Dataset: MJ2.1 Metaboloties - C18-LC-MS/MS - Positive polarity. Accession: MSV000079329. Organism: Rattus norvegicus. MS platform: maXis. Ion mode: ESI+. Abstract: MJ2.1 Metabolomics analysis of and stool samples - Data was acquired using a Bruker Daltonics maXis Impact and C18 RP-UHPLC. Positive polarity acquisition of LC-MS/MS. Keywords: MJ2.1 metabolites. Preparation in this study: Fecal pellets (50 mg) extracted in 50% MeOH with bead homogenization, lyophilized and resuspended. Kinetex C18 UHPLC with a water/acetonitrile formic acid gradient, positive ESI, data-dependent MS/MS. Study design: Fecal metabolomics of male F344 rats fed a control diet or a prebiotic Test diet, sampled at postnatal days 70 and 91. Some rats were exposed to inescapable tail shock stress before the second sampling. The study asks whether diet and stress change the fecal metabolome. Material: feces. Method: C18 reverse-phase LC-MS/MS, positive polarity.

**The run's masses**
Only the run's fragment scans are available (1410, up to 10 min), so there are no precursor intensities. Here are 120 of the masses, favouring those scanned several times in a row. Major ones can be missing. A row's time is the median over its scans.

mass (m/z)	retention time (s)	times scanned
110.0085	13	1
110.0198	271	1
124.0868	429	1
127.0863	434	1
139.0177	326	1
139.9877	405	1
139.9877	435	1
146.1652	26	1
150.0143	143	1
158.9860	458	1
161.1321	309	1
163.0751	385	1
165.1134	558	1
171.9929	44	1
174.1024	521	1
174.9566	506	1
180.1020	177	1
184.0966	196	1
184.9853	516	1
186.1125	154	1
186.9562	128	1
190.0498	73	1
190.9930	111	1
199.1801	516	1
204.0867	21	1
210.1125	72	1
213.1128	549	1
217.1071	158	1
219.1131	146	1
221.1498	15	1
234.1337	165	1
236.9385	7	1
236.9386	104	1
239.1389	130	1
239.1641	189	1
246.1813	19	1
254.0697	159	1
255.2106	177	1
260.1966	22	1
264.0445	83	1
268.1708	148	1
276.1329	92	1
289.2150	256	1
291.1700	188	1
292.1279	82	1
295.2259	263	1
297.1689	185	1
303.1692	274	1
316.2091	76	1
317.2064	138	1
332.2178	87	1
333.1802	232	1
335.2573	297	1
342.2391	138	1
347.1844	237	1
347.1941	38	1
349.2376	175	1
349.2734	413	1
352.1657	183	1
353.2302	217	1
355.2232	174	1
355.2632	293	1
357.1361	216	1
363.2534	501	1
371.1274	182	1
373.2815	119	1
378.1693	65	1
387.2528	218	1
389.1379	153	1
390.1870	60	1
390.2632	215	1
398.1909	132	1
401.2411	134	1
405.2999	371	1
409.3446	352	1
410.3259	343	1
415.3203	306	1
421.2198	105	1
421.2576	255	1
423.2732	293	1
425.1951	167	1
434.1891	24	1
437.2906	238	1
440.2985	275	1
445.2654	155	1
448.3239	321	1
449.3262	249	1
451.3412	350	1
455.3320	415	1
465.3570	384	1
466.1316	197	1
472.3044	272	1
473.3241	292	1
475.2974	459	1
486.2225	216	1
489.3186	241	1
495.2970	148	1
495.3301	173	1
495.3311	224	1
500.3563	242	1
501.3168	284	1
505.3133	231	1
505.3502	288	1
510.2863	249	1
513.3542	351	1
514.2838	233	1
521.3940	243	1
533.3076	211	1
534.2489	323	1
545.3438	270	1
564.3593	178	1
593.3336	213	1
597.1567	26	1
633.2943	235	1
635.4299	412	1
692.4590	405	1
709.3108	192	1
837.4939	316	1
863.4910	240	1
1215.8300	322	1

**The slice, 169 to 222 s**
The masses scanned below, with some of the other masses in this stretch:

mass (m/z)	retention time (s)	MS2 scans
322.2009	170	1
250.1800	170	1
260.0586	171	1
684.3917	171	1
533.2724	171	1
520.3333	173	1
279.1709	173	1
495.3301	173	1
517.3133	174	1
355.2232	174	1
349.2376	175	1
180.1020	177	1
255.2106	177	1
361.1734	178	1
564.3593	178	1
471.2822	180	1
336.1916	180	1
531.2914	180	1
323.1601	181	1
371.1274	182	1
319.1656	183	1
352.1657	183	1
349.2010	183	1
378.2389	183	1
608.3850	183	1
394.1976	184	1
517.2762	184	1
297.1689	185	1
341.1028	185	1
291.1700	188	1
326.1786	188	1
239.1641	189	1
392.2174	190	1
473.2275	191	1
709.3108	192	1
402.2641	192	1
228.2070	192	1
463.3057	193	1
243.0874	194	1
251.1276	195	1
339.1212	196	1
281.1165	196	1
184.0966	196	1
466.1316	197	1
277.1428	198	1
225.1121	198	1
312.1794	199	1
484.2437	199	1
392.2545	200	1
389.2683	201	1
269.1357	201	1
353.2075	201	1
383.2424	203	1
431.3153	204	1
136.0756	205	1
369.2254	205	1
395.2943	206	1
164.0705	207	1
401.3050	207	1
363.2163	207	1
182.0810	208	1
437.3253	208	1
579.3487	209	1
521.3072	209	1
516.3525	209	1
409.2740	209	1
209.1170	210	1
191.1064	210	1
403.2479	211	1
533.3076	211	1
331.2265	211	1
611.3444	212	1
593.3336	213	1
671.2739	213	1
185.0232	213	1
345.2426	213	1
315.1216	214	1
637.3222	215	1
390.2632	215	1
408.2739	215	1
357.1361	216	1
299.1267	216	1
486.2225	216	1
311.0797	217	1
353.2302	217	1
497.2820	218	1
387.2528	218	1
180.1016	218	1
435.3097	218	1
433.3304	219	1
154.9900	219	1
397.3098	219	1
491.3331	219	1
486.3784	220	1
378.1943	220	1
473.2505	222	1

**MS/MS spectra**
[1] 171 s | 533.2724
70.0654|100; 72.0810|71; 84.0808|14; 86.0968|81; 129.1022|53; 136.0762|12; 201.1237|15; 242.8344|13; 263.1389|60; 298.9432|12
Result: Small ions: 136.0762 C8H10NO+, 86.0968 C5H12N+, 84.0808 C5H10N+, 72.0810 C4H10N+, 70.0654 C4H8N+. Formula: undetermined. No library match.

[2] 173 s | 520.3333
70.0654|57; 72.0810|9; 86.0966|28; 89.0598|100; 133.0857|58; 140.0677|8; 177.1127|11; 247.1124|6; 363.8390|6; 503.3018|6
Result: Tentative composition C22H50NO12+. (p = 0.81). Class: Organooxygen compounds.
Fragment ions:
m/z 89.0598 C4H9O2+
m/z 133.0857 C6H13O3+
m/z 177.1127 C8H17O4+
m/z 247.1124 C18H15O+

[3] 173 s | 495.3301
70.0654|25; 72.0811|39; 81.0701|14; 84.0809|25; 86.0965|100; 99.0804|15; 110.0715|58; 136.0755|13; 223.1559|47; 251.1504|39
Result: C24H43N6O5+; most likely C24H42N6O5 as [M+H]+. No structure assigned. This scan alone may not settle the call. (p = 0.76).
Fragment ions:
m/z 70.0654 C4H8N+
m/z 72.0811 C4H10N+
m/z 81.0701 C6H9+
m/z 84.0809 C5H10N+
m/z 86.0965 C5H12N+
m/z 99.0804 C6H11O+
m/z 110.0715 C5H8N3+
m/z 136.0755 C8H10NO+
m/z 223.1559 C11H19N4O+
m/z 251.1504 C12H19N4O2+

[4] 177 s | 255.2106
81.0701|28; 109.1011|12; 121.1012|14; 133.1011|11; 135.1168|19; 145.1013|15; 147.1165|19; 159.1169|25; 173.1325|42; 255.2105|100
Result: Small ions: 173.1325 C13H17+, 159.1169 C12H15+, 147.1165 C11H15+, 145.1013 C11H13+, 135.1168 C10H15+, 133.1011 C10H13+, 121.1012 C9H13+, 109.1011 C8H13+, 81.0701 C6H9+. Formula: undetermined. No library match.

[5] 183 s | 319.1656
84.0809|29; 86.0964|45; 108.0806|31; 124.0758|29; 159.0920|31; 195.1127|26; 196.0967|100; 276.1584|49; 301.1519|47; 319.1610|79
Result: Small ions: 159.0920 C10H11N2+, 124.0758 C7H10NO+, 108.0806 C7H10N+, 86.0964 C5H12N+, 84.0809 C5H10N+. Formula: undetermined. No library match.

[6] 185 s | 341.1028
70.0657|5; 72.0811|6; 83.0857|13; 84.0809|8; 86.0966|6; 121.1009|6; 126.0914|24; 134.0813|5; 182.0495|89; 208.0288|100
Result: Small ions: 134.0813 C5H12NO3+, 121.1009 C9H13+, 86.0966 C5H12N+, 84.0809 C5H10N+, 83.0857 C6H11+, 72.0811 C4H10N+. Formula: undetermined. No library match.

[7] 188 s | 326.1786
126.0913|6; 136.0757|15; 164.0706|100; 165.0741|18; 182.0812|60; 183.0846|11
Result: Formula candidates: C17H28NO3S+, score 0.90. If right, neutral C17H27NO3S, [M+H]+. Under C17H28NO3S+: fragments: 182.0812 C9H12NO3+, 164.0706 C9H10NO2+, 136.0757 C8H10NO+, 126.0913 C7H12NO+. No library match.

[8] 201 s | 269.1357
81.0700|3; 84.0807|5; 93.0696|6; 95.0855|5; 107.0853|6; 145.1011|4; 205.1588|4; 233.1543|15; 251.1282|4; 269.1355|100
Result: Small ions: 145.1011 C11H13+, 107.0853 C8H11+, 95.0855 C7H11+, 93.0696 C7H9+, 84.0807 C5H10N+, 81.0700 C6H9+. Formula: undetermined. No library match.

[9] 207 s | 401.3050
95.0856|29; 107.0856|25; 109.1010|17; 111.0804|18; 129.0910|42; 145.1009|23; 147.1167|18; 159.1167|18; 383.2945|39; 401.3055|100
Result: Neutral losses: H2O to 383.2945. Small ions: 159.1167 C12H15+, 147.1167 C11H15+, 145.1009 C11H13+, 109.1010 C8H13+, 107.0856 C8H11+, 95.0856 C7H11+. Formula: undetermined. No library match.

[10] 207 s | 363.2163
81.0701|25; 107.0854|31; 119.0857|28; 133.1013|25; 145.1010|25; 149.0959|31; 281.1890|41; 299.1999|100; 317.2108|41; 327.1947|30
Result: C21H31O5+; most likely C21H30O5 as [M+H]+. No structure assigned. (p = 0.77).
Fragment ions:
m/z 81.0701 C6H9+
m/z 107.0854 C8H11+
m/z 119.0857 C9H11+
m/z 133.1013 C10H13+
m/z 145.1010 C11H13+
m/z 149.0959 C10H13O+
m/z 281.1890 C20H25O+
m/z 299.1999 C20H27O2+ loss of CH2O2 + H2O
m/z 317.2108 C20H29O3+ loss of CH2O2
m/z 327.1947 C21H27O3+ loss of 2 H2O

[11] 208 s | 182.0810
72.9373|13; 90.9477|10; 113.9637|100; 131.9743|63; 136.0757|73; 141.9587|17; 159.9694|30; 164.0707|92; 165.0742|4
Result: Tentative composition C9H12NO3+. Much of the strong signal is not assigned to this ion.

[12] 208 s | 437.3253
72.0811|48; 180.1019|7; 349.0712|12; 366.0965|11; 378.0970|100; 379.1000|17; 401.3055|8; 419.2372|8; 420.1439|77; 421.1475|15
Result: Tentative composition C26H45O5+. Much of the strong signal is not assigned to this ion.

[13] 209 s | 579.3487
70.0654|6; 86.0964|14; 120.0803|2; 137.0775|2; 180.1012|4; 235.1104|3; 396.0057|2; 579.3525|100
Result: Small ions: 120.0803 C8H10N+, 86.0964 C5H12N+, 70.0654 C4H8N+. Formula: undetermined. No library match.

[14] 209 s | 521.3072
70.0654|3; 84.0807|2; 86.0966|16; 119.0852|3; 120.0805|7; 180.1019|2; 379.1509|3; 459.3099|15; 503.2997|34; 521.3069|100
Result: Small ions: 120.0805 C8H10N+, 119.0852 C9H11+, 86.0966 C5H12N+, 84.0807 C5H10N+, 70.0654 C4H8N+. Formula: undetermined. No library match.

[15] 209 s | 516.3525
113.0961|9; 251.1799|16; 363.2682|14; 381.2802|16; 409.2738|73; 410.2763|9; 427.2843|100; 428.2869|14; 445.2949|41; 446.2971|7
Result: C27H50NO8+; most likely C27H46O8 as [M+NH4]+. No structure assigned. (p = 0.88). Class: Steroids and steroid derivatives.
Fragment ions:
m/z 113.0961 C7H13O+
m/z 251.1799 C19H23+
m/z 381.2802 C26H37O2+
m/z 427.2843 C27H39O4+
m/z 445.2949 C27H41O5+

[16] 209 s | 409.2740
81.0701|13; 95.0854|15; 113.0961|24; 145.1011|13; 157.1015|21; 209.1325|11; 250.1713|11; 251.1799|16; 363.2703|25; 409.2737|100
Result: Neutral losses: CH2O2 to 363.2703. Small ions: 157.1015 C12H13+, 145.1011 C11H13+, 95.0854 C7H11+, 81.0701 C6H9+. Formula: undetermined. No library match.

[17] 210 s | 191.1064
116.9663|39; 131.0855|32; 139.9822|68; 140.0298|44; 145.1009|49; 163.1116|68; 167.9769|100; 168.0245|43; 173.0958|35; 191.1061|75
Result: Tentative composition C12H15O2+. Much of the strong signal is not assigned to this ion.

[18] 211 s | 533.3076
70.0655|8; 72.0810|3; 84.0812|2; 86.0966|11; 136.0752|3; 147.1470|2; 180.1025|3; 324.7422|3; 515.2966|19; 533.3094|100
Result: Neutral losses: H2O to 515.2966. Small ions: 86.0966 C5H12N+, 84.0812 C5H10N+, 72.0810 C4H10N+, 70.0655 C4H8N+. Formula: undetermined. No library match.

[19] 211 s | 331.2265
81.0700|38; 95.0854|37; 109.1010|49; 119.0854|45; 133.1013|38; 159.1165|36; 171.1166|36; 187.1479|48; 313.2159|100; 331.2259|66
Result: Neutral losses: H2O to 313.2159. Small ions: 171.1166 C13H15+, 159.1165 C12H15+, 133.1013 C10H13+, 119.0854 C9H11+, 109.1010 C8H13+, 95.0854 C7H11+, 81.0700 C6H9+. Formula: undetermined. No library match.

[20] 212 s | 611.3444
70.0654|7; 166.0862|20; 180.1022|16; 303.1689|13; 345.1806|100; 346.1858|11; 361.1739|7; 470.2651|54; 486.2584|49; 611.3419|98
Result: C33H47N4O7+; most likely C33H46N4O7 as [M+H]+. No structure assigned. (p = 0.86). Class: Tetrapyrroles and derivatives.
Possible structures for C33H46N4O7 [M+H]+ (probability):
9% CCC1C(C=C2NC(Cc3[nH]c(CC4NC(=O)C(C(C)O)=C4C)c(C)c3CCC(=O)O)=C(CCC(=O)O)C2C)NC(=O)C1C
7% CCC1C(CC2=NC(Cc3[nH]c(CC4NC(=O)C(CCO)=C4C)c(C)c3CCC(=O)O)C(CCC(=O)O)=C2C)NC(=O)C1C (in silico)
4% CCC1=C(C)C(Cc2[nH]c(Cc3[nH]c(CC4NC(=O)C(C)C4CCO)c(C)c3CCC(=O)O)c(CCC(=O)O)c2C)NC1=O (in silico)
80% something else
Fragment ions:
m/z 70.0654 C4H8N+
m/z 166.0862 C9H12NO2+
m/z 180.1022 C10H14NO2+
m/z 303.1689 C17H23N2O3+
m/z 345.1806 C19H25N2O4+
m/z 361.1739 C19H25N2O5+
m/z 470.2651 C26H36N3O5+
m/z 486.2584 C26H36N3O6+
m/z 611.3419 precursor

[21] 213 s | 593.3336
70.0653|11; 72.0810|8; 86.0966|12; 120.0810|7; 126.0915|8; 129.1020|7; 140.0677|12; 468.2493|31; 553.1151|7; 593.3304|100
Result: Tentative composition C33H45N4O6+. This ion alone may not settle the call. (p = 0.71).
Fragment ions:
m/z 70.0653 C4H8N+
m/z 72.0810 C4H10N+
m/z 86.0966 C5H12N+
m/z 120.0810 C8H10N+
m/z 126.0915 C7H12NO+
m/z 129.1020 C6H13N2O+
m/z 468.2493 C26H34N3O5+
m/z 593.3304 precursor

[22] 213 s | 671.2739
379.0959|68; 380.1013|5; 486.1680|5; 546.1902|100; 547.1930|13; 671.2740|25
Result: Formula candidates: C41H39N2O7+, score 0.09. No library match.

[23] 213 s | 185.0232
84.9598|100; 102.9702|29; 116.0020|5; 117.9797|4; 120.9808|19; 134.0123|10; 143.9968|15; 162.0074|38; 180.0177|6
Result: Reads as calcium adduct ion (CaC5H9N2O3+). (p = 0.93)

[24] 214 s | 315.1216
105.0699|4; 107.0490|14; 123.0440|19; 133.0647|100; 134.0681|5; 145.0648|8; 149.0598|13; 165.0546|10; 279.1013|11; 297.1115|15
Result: C18H19O5+; most likely C18H18O5 as [M+H]+. No structure assigned. (p = 0.99). Class: Furanoid lignans.
Possible structures for C18H18O5 [M+H]+ (probability):
26% 5-Hydroxyenterolactone, O=C1OCC(Cc2cccc(O)c2)C1Cc1cc(O)cc(O)c1
10% 4'-Hydroxyenterolactone, O=C1OCC(Cc2ccc(O)c(O)c2)C1Cc1cccc(O)c1
8% 4-Hydroxyenterolactone, O=C1OCC(Cc2cccc(O)c2)C1Cc1ccc(O)c(O)c1
4% 6'-Hydroxyenterolactone, O=C1OCC(Cc2cc(O)ccc2O)C1Cc1cccc(O)c1
4% 6-Hydroxyenterolactone, O=C1OCC(Cc2cccc(O)c2)C1Cc1cc(O)ccc1O
48% something else
Fragment ions:
m/z 105.0699 C8H9+
m/z 107.0490 C7H7O+
m/z 123.0440 C7H7O2+
m/z 133.0647 C9H9O+
m/z 145.0648 C10H9O+
m/z 149.0598 C9H9O2+
m/z 165.0546 C9H9O3+
m/z 279.1013 C18H15O3+ loss of 2 H2O
m/z 297.1115 C18H17O4+ loss of H2O

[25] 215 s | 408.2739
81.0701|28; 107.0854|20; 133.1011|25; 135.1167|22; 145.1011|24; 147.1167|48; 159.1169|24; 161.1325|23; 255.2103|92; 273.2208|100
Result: C23H38NO5+; most likely C23H34O5 as [M+NH4]+. No structure assigned. (p = 0.77).
Fragment ions:
m/z 81.0701 C6H9+
m/z 107.0854 C8H11+
m/z 133.1011 C10H13+
m/z 135.1167 C10H15+
m/z 145.1011 C11H13+
m/z 147.1167 C11H15+
m/z 159.1169 C12H15+
m/z 161.1325 C12H17+
m/z 255.2103 C19H27+
m/z 273.2208 C19H29O+

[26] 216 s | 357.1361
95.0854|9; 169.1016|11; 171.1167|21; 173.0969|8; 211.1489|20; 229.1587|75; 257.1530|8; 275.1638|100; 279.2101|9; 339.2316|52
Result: Small ions: 171.1167 C13H15+, 169.1016 C13H13+, 95.0854 C7H11+. Formula: undetermined. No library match.

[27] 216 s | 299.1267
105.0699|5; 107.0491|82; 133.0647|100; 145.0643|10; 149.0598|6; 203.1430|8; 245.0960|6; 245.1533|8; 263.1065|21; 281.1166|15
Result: Enterolactone, C18H18O4, [M+H]+, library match (level 2). SMILES O=C1OCC(Cc2cccc(O)c2)C1Cc1cccc(O)c1. Belongs to Furanoid lignans.
Fragment ions:
m/z 105.0699 C8H9+
m/z 107.0491 C7H7O+ (piece *Cc1cccc(O)c1)
m/z 133.0647 C9H9O+
m/z 145.0643 C10H9O+
m/z 149.0598 C9H9O2+
m/z 245.0960 C18H13O+ loss of 3 H2O
m/z 263.1065 C18H15O2+ loss of 2 H2O
m/z 281.1166 C18H17O3+ loss of H2O

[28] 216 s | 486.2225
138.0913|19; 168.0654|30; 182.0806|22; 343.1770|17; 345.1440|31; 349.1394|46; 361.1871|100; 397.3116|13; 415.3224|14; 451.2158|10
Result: Formula candidates: C25H32N3O7+, score 0.14. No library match.

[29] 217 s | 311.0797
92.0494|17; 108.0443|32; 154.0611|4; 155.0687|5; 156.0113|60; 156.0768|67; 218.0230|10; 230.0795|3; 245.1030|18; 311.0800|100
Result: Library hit: Sulfadimethoxine; C12H14N4O4S; [M+H]+; COc1cc(NS(=O)(=O)c2ccc(N)cc2)nc(OC)n1. The isomer Sulfadoxine (COc1ncnc(NS(=O)(=O)c2ccc(N)cc2)c1OC) fits about as well. Belongs to Benzenoids > Benzene and substituted derivatives.
Fragment ions:
m/z 92.0494 C6H6N+
m/z 108.0443 C6H6NO+
m/z 154.0611 C6H8N3O2+
m/z 156.0113 C6H6NO2S+
m/z 156.0768 C6H10N3O2+
m/z 218.0230 C6H8N3O4S+ loss of C6H7N
m/z 245.1030 C12H13N4O2+ loss of H2O2S
m/z 311.0800 precursor

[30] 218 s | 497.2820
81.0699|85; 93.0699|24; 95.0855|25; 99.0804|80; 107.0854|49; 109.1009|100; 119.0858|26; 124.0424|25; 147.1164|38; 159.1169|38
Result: Small ions: 159.1169 C12H15+, 147.1164 C11H15+, 119.0858 C9H11+, 109.1009 C8H13+, 107.0854 C8H11+, 95.0855 C7H11+, 93.0699 C7H9+, 81.0699 C6H9+. Formula candidates: C20H41N4O10+, score 0.08. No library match.

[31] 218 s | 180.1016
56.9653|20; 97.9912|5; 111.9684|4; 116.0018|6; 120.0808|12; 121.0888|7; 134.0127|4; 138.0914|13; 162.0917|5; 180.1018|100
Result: The ion is C10H14NO2+.

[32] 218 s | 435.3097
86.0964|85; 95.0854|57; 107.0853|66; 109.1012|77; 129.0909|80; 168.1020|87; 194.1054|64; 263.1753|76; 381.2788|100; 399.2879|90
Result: Neutral losses: 2 H2O to 399.2879, 3 H2O to 381.2788. Small ions: 109.1012 C8H13+, 107.0853 C8H11+, 95.0854 C7H11+, 86.0964 C5H12N+. Formula: undetermined. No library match.

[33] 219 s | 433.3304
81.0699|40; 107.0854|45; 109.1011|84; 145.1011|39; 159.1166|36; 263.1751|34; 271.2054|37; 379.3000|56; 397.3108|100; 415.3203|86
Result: Neutral losses: H2O to 415.3203, 2 H2O to 397.3108, 3 H2O to 379.3000. Small ions: 159.1166 C12H15+, 145.1011 C11H13+, 109.1011 C8H13+, 107.0854 C8H11+, 81.0699 C6H9+. Formula: undetermined. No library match.

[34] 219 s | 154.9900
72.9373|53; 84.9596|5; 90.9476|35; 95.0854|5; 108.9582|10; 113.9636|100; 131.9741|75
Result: Likely inorganic or metal-containing ion. (p = 0.80)

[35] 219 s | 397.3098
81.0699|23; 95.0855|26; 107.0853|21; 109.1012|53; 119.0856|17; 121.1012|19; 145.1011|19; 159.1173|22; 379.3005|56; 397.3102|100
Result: The ion is C27H41O2+. (p = 1.00). Class: Steroids and steroid derivatives.
Fragment ions:
m/z 81.0699 C6H9+
m/z 95.0855 C7H11+
m/z 107.0853 C8H11+
m/z 109.1012 C8H13+
m/z 119.0856 C9H11+
m/z 121.1012 C9H13+
m/z 145.1011 C11H13+
m/z 159.1173 C12H15+
m/z 379.3005 C27H39O+ loss of H2O
m/z 397.3102 precursor

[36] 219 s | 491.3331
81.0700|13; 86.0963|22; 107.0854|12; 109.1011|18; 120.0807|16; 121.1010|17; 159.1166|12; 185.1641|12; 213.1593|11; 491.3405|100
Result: Small ions: 159.1166 C12H15+, 121.1010 C9H13+, 120.0807 C8H10N+, 109.1011 C8H13+, 107.0854 C8H11+, 86.0963 C5H12N+, 81.0700 C6H9+. Formula candidates: C24H47N2O8+, score 0.10. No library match.

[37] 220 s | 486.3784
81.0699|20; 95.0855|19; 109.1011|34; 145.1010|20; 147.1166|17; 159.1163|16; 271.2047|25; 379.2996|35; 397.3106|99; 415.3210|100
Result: C27H52NO6+; most likely C27H48O6 as [M+NH4]+. No structure assigned. (p = 0.96). Class: Steroids and steroid derivatives.
Fragment ions:
m/z 81.0699 C6H9+
m/z 95.0855 C7H11+
m/z 109.1011 C8H13+
m/z 145.1010 C11H13+
m/z 147.1166 C11H15+
m/z 159.1163 C12H15+
m/z 397.3106 C27H41O2+
m/z 415.3210 C27H43O3+

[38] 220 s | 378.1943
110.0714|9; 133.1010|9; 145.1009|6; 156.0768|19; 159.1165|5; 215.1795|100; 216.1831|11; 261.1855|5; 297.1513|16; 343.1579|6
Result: Small ions: 145.1009 C11H13+, 133.1010 C10H13+. Formula candidates: C20H29ClN3O2+, score 0.09. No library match.

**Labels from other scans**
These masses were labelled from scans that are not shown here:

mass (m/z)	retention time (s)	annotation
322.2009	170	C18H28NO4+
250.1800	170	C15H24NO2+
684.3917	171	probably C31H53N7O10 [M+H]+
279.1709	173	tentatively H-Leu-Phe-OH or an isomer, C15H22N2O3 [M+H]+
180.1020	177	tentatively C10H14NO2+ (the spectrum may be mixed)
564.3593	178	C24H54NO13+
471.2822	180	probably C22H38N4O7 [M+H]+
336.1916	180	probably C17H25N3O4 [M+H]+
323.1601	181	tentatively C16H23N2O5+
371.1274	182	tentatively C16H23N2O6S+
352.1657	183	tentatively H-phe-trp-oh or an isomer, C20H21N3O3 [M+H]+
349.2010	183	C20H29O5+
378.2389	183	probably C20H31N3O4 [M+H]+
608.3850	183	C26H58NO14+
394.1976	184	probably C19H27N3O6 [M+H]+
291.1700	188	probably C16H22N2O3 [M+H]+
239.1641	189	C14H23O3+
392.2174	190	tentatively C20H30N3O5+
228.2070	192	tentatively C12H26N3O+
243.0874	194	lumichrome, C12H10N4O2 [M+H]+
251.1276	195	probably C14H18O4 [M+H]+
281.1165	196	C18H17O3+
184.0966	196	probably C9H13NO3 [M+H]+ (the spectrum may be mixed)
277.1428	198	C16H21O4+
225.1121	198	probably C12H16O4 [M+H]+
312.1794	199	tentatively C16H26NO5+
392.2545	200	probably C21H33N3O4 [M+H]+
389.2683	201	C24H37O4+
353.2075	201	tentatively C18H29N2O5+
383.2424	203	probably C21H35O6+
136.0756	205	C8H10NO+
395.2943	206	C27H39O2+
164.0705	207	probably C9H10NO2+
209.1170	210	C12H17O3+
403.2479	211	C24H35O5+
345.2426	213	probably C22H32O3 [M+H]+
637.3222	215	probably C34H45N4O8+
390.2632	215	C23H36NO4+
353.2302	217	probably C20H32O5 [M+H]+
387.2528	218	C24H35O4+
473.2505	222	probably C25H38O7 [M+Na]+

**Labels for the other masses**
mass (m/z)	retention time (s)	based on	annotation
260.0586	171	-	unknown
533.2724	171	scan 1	unknown
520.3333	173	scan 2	tentatively C22H50NO12+
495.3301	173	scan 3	probably C24H42N6O5 [M+H]+
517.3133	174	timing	probably [M+Na]+ of the molecule that gives 495.3301 (C24H42N6O5)
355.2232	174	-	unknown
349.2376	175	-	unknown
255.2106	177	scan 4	unknown
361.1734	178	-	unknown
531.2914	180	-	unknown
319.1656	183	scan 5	unknown
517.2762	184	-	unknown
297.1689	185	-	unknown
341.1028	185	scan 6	unknown
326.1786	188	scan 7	unknown
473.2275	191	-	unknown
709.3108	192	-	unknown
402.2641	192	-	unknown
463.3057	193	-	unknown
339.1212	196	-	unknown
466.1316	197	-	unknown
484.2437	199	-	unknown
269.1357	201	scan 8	unknown
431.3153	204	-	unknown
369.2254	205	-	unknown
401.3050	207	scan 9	unknown
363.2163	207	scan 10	probably C21H30O5 [M+H]+
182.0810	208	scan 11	tentatively C9H12NO3+ (the spectrum may be mixed)
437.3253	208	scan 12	tentatively C26H45O5+ (the spectrum may be mixed)
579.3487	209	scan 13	unknown
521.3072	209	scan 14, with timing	probably [M+Na]+ of the molecule that gives 516.3525 (C27H46O8)
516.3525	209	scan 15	probably C27H46O8 [M+NH4]+
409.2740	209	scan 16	unknown
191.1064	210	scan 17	tentatively C12H15O2+ (the spectrum may be mixed)
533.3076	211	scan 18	unknown
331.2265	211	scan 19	unknown
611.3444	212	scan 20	probably C33H46N4O7 [M+H]+
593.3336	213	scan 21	tentatively C33H45N4O6+
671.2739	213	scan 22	unknown
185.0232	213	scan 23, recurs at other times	probably a calcium adduct ion (perhaps background, or a peak's tail)
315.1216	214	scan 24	probably C18H18O5 [M+H]+
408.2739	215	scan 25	probably C23H34O5 [M+NH4]+
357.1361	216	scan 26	unknown
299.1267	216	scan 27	putatively Enterolactone, C18H18O4 [M+H]+
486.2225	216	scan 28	unknown
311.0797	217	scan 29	putatively Sulfadimethoxine or an isomer, C12H14N4O4S [M+H]+, often an added standard
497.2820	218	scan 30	unknown
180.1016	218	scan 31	probably C10H14NO2+
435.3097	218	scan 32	unknown
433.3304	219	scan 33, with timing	probably [M+H-2H2O]+ of the molecule that gives 486.3784 (C27H48O6)
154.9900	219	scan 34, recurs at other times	probably an inorganic or metal-containing ion (perhaps background, or a peak's tail)
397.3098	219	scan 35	C27H41O2+
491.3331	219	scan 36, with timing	probably [M+Na]+ of the molecule that gives 486.3784 (C27H48O6)
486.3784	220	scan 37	probably C27H48O6 [M+NH4]+
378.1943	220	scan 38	unknown

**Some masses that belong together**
- At 173 s, 2 masses probably come from one molecule, C24H42N6O5: 495.3301 [M+H]+ and 517.3133 [M+Na]+.
- At 209 s, 2 masses probably come from one molecule, C27H46O8: 516.3525 [M+NH4]+ and 521.3072 [M+Na]+.
- At 220 s, 3 masses probably come from one molecule, C27H48O6: 486.3784 [M+NH4]+, 491.3331 [M+Na]+ and 433.3304 [M+H-2H2O]+.